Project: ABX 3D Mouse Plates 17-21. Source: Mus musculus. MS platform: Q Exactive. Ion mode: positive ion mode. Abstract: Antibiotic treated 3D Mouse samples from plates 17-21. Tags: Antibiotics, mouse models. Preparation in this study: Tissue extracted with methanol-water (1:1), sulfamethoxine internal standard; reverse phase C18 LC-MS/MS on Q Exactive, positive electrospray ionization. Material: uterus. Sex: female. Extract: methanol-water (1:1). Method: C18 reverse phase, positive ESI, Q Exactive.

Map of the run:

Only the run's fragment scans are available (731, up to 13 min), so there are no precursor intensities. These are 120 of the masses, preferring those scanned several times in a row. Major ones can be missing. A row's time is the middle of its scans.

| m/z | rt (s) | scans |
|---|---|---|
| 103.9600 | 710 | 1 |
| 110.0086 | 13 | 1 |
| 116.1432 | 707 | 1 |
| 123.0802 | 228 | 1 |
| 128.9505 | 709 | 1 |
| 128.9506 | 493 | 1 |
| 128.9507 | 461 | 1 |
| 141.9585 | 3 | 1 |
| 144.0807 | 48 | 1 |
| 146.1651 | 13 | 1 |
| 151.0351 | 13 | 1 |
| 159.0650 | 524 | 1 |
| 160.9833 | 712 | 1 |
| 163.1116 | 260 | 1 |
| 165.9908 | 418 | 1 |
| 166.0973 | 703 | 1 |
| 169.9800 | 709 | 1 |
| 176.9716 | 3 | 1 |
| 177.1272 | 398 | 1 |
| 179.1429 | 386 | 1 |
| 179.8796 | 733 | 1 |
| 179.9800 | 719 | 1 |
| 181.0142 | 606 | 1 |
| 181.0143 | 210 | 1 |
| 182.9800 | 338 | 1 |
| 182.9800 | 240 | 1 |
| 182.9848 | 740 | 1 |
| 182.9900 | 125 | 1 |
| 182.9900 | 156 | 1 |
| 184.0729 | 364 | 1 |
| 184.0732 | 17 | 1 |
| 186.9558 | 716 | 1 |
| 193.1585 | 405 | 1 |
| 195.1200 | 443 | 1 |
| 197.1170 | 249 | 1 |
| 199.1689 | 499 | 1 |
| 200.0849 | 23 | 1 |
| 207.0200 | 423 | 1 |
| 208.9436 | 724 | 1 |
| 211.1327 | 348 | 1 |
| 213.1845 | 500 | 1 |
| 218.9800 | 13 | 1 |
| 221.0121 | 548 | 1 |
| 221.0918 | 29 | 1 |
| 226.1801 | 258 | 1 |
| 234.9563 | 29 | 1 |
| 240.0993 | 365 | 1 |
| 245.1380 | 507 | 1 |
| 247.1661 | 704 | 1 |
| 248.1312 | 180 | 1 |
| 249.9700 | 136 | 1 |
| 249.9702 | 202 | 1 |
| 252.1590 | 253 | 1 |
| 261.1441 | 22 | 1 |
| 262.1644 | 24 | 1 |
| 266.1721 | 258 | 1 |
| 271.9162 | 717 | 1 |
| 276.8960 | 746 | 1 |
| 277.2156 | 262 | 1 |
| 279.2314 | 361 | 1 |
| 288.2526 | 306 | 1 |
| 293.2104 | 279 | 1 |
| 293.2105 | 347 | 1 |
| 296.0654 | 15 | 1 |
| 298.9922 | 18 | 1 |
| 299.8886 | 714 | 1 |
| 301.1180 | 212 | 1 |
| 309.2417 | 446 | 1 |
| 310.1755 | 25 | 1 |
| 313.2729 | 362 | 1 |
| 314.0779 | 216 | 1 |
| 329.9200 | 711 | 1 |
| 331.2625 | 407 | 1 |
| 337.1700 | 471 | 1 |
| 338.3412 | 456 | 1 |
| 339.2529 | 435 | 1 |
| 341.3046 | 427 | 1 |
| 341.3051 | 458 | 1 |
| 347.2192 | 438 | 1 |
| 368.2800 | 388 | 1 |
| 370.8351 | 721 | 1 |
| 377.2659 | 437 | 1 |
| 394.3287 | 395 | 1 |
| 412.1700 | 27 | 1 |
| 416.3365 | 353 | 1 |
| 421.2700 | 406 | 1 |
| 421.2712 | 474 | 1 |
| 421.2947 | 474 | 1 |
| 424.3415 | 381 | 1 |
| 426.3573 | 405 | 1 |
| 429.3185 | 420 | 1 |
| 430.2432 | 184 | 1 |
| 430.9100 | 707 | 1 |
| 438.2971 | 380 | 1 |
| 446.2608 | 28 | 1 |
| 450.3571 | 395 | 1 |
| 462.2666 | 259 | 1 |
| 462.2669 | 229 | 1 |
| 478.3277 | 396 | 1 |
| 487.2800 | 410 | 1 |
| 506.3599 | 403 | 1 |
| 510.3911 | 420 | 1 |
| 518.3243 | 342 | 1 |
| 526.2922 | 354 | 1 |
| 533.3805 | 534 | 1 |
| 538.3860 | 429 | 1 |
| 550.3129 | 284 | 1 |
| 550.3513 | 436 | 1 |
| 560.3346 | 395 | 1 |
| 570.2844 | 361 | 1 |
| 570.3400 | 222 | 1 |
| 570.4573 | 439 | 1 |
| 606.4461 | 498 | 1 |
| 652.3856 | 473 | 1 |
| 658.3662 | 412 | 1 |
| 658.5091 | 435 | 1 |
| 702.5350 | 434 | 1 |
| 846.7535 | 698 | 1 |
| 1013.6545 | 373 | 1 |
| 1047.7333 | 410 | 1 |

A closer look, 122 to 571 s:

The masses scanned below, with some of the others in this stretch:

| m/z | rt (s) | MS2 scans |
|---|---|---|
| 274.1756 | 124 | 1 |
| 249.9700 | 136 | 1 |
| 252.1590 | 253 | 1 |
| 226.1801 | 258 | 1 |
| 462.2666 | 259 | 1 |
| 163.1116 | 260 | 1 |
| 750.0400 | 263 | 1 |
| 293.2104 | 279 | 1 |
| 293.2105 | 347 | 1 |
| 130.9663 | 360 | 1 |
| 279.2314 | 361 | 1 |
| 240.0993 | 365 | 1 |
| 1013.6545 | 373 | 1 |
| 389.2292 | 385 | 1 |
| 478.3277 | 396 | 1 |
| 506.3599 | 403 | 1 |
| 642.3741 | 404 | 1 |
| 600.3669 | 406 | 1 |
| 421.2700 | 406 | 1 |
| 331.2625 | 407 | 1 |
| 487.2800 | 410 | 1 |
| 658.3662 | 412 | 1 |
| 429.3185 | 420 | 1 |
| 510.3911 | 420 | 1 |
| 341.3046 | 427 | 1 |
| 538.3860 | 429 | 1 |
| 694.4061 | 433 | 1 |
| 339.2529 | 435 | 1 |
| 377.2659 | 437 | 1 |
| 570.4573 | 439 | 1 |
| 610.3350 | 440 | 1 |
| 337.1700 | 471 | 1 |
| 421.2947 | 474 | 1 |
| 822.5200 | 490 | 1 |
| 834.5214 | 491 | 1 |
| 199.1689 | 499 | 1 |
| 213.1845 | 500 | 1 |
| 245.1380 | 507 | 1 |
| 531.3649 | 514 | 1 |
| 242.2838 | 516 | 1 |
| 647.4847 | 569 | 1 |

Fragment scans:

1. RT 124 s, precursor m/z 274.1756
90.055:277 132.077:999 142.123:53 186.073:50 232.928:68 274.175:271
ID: Ranked ion formulas (unconfirmed): C12H24N3O4+ 0.60. Top candidate: [M+H]+ of C12H23N3O4. Assuming C12H24N3O4+: assigned product ions: 142.123 C8H16NO+, 132.077 C4H10N3O2+, 90.055 C3H8NO2+.

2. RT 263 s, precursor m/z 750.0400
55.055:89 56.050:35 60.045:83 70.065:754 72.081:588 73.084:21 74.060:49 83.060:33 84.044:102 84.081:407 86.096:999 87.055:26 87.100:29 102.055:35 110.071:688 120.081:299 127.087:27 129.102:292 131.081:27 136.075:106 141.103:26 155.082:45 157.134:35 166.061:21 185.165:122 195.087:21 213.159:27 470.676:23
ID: Low-mass fragments fit 136.075 C8H10NO+, 129.102 C6H13N2O+, 120.081 C8H10N+, 110.071 C5H8N3+, 86.096 C5H12N+, 84.081 C5H10N+, 84.044 C4H6NO+, 72.081 C4H10N+, 70.065 C4H8N+, 60.045 C2H6NO+, 55.055 C4H7+.

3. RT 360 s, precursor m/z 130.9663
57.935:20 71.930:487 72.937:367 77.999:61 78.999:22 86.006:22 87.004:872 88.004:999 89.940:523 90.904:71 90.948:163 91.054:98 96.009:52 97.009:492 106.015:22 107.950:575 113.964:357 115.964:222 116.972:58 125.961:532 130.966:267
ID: Probably not a sample metabolite as such: iron adduct ion, FeC2H5NO2+.

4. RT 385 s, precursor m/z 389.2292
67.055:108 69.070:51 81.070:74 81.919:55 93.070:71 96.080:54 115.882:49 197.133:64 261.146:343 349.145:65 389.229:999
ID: Ion formula probably C21H34NaO5+.
Peaks: m/z 389.229 C21H34NaO5+ (precursor); m/z 261.146 C14H22NaO3+ loss of C7H12O2; m/z 197.133 C15H17+; m/z 93.070 C7H9+; m/z 81.070 C6H9+; m/z 69.070 C5H9+; m/z 67.055 C5H7+

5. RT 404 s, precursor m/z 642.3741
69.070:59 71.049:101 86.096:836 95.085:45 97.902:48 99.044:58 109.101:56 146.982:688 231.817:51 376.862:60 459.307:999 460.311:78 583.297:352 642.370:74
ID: Ion formula probably C31H58NNaO9P+.
Peaks: m/z 642.370 C31H58NNaO9P+ (precursor); m/z 146.982 C2H5NaO4P+; m/z 109.101 C8H13+; m/z 99.044 C5H7O2+; m/z 95.085 C7H11+; m/z 86.096 C5H12N+; m/z 71.049 C4H7O+; m/z 69.070 C5H9+

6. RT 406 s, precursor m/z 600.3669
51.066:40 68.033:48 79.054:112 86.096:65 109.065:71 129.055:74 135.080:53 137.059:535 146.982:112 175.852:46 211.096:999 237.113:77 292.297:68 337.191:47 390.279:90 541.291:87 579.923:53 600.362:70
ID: Low-mass fragments fit 135.080 C9H11O+, 129.055 C6H9O3+, 109.065 C7H9O+, 86.096 C5H12N+, 79.054 C6H7+.

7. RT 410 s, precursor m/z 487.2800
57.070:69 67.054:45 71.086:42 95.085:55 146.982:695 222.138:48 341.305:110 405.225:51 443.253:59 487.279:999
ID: C23H45NaO7P+; most likely C23H45O7P as [M+Na]+. No structure assigned. Likely class: Glycerophospholipids.
Ranked candidates for C23H45O7P [M+Na]+: CCCCCCCCCCCCCCCCCC(=O)OCC(O)COP1(=O)OCCO1 (in silico) (0.19); not listed (0.81)
Peaks: m/z 487.279 C23H45NaO7P+ (precursor); m/z 443.253 C21H41NaO6P+ loss of C2H4O; m/z 341.305 C21H41O3+ loss of C2H4NaO4P; m/z 146.982 C2H5NaO4P+; m/z 95.085 C7H11+; m/z 71.086 C5H11+; m/z 67.054 C5H7+; m/z 57.070 C4H9+

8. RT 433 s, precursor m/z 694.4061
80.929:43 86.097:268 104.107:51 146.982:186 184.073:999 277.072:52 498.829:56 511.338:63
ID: Ion formula probably C35H62NNaO9P+.
Peaks: m/z 146.982 C2H5NaO4P+; m/z 104.107 C5H14NO+; m/z 86.097 C5H12N+

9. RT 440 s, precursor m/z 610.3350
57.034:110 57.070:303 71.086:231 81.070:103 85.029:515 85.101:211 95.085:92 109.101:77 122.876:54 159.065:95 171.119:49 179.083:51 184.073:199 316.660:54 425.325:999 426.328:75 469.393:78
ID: A weak lead: PS 22:1;O, C28H52NO11P, [M+H]+.
Peaks: m/z 425.325 C25H45O5+ loss of C3H8NO6P; m/z 184.073 C5H15NO4P+; m/z 179.083 C7H16O3P+; m/z 159.065 C7H11O4+; m/z 109.101 C8H13+; m/z 95.085 C7H11+; m/z 85.101 C6H13+; m/z 85.029 C4H5O2+; m/z 81.070 C6H9+; m/z 71.086 C5H11+; m/z 57.070 C4H9+; m/z 57.034 C3H5O+

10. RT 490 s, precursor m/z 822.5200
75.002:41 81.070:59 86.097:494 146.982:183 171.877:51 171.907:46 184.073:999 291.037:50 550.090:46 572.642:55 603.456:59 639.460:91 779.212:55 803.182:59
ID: Low-mass fragments fit 86.097 C5H12N+, 81.070 C6H9+.

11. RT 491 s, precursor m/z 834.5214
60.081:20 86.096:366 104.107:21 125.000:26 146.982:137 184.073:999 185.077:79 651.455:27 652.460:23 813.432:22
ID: Ion formula probably C44H78NNaO10P+. This ion alone may not settle the call.
Peaks: m/z 146.982 C2H5NaO4P+; m/z 86.096 C5H12N+

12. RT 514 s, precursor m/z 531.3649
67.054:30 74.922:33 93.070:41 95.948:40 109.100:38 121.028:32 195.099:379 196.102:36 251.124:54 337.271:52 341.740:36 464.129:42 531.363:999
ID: Ion formula probably C30H52NaO6+.
Peaks: m/z 531.363 C30H52NaO6+ (precursor); m/z 337.271 C19H38NaO3+ loss of C11H14O3; m/z 195.099 C9H16NaO3+; m/z 121.028 C7H5O2+; m/z 109.100 C8H13+; m/z 93.070 C7H9+; m/z 67.054 C5H7+

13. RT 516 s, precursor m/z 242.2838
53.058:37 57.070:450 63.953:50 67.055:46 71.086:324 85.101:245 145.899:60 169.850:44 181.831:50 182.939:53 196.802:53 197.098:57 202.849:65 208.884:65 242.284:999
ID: Composition C16H36N+; not identified further. Likely class: Organonitrogen compounds. A better scan would help confirm this.
Peaks: m/z 242.284 C16H36N+ (precursor); m/z 85.101 C6H13+ loss of C10H23N; m/z 71.086 C5H11+ loss of C11H25N; m/z 57.070 C4H9+ loss of C12H27N

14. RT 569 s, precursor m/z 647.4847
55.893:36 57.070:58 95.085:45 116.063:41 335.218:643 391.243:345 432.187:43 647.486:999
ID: Ion formula probably C37H68NaO7+.
Peaks: m/z 647.486 C37H68NaO7+ (precursor); m/z 335.218 C18H32NaO4+; m/z 95.085 C7H11+; m/z 57.070 C4H9+

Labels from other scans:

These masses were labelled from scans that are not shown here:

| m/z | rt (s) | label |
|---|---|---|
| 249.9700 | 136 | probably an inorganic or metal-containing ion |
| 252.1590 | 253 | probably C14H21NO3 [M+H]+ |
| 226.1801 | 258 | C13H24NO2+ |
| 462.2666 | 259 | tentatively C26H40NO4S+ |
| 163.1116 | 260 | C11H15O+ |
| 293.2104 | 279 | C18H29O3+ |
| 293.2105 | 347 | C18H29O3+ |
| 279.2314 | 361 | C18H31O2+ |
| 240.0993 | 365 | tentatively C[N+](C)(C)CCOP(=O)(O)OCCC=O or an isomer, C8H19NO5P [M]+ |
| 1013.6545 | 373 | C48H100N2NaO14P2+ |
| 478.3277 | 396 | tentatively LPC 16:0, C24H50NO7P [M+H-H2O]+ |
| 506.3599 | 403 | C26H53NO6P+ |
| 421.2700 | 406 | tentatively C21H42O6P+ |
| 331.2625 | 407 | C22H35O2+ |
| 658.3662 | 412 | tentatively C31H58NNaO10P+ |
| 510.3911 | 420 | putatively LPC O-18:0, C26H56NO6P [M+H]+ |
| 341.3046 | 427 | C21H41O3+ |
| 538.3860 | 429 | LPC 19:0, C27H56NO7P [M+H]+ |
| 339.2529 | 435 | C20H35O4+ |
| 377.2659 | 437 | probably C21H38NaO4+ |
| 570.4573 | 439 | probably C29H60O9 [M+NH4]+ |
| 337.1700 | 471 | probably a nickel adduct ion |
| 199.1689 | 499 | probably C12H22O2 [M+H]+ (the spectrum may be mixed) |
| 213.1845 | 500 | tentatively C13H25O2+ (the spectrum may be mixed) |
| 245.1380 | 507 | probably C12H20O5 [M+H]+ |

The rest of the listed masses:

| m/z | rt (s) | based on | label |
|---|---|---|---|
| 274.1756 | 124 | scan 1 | unknown |
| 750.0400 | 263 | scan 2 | unknown |
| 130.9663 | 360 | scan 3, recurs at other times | probably an iron adduct ion (perhaps background, or a peak's tail) |
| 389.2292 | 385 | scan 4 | tentatively C21H34NaO5+ |
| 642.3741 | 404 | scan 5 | tentatively C31H58NNaO9P+ |
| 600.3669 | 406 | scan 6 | unknown |
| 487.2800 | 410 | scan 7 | probably C23H45O7P [M+Na]+ |
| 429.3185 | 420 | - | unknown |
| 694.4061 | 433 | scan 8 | tentatively C35H62NNaO9P+ |
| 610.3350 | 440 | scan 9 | tentatively PS 22:1;O, C28H52NO11P [M+H]+ |
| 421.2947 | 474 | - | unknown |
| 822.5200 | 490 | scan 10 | unknown |
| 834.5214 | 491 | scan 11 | tentatively C44H78NNaO10P+ |
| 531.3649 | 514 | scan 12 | tentatively C30H52NaO6+ |
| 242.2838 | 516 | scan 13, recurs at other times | probably C16H36N+ (perhaps background, or a peak's tail) |
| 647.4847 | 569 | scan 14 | tentatively C37H68NaO7+ |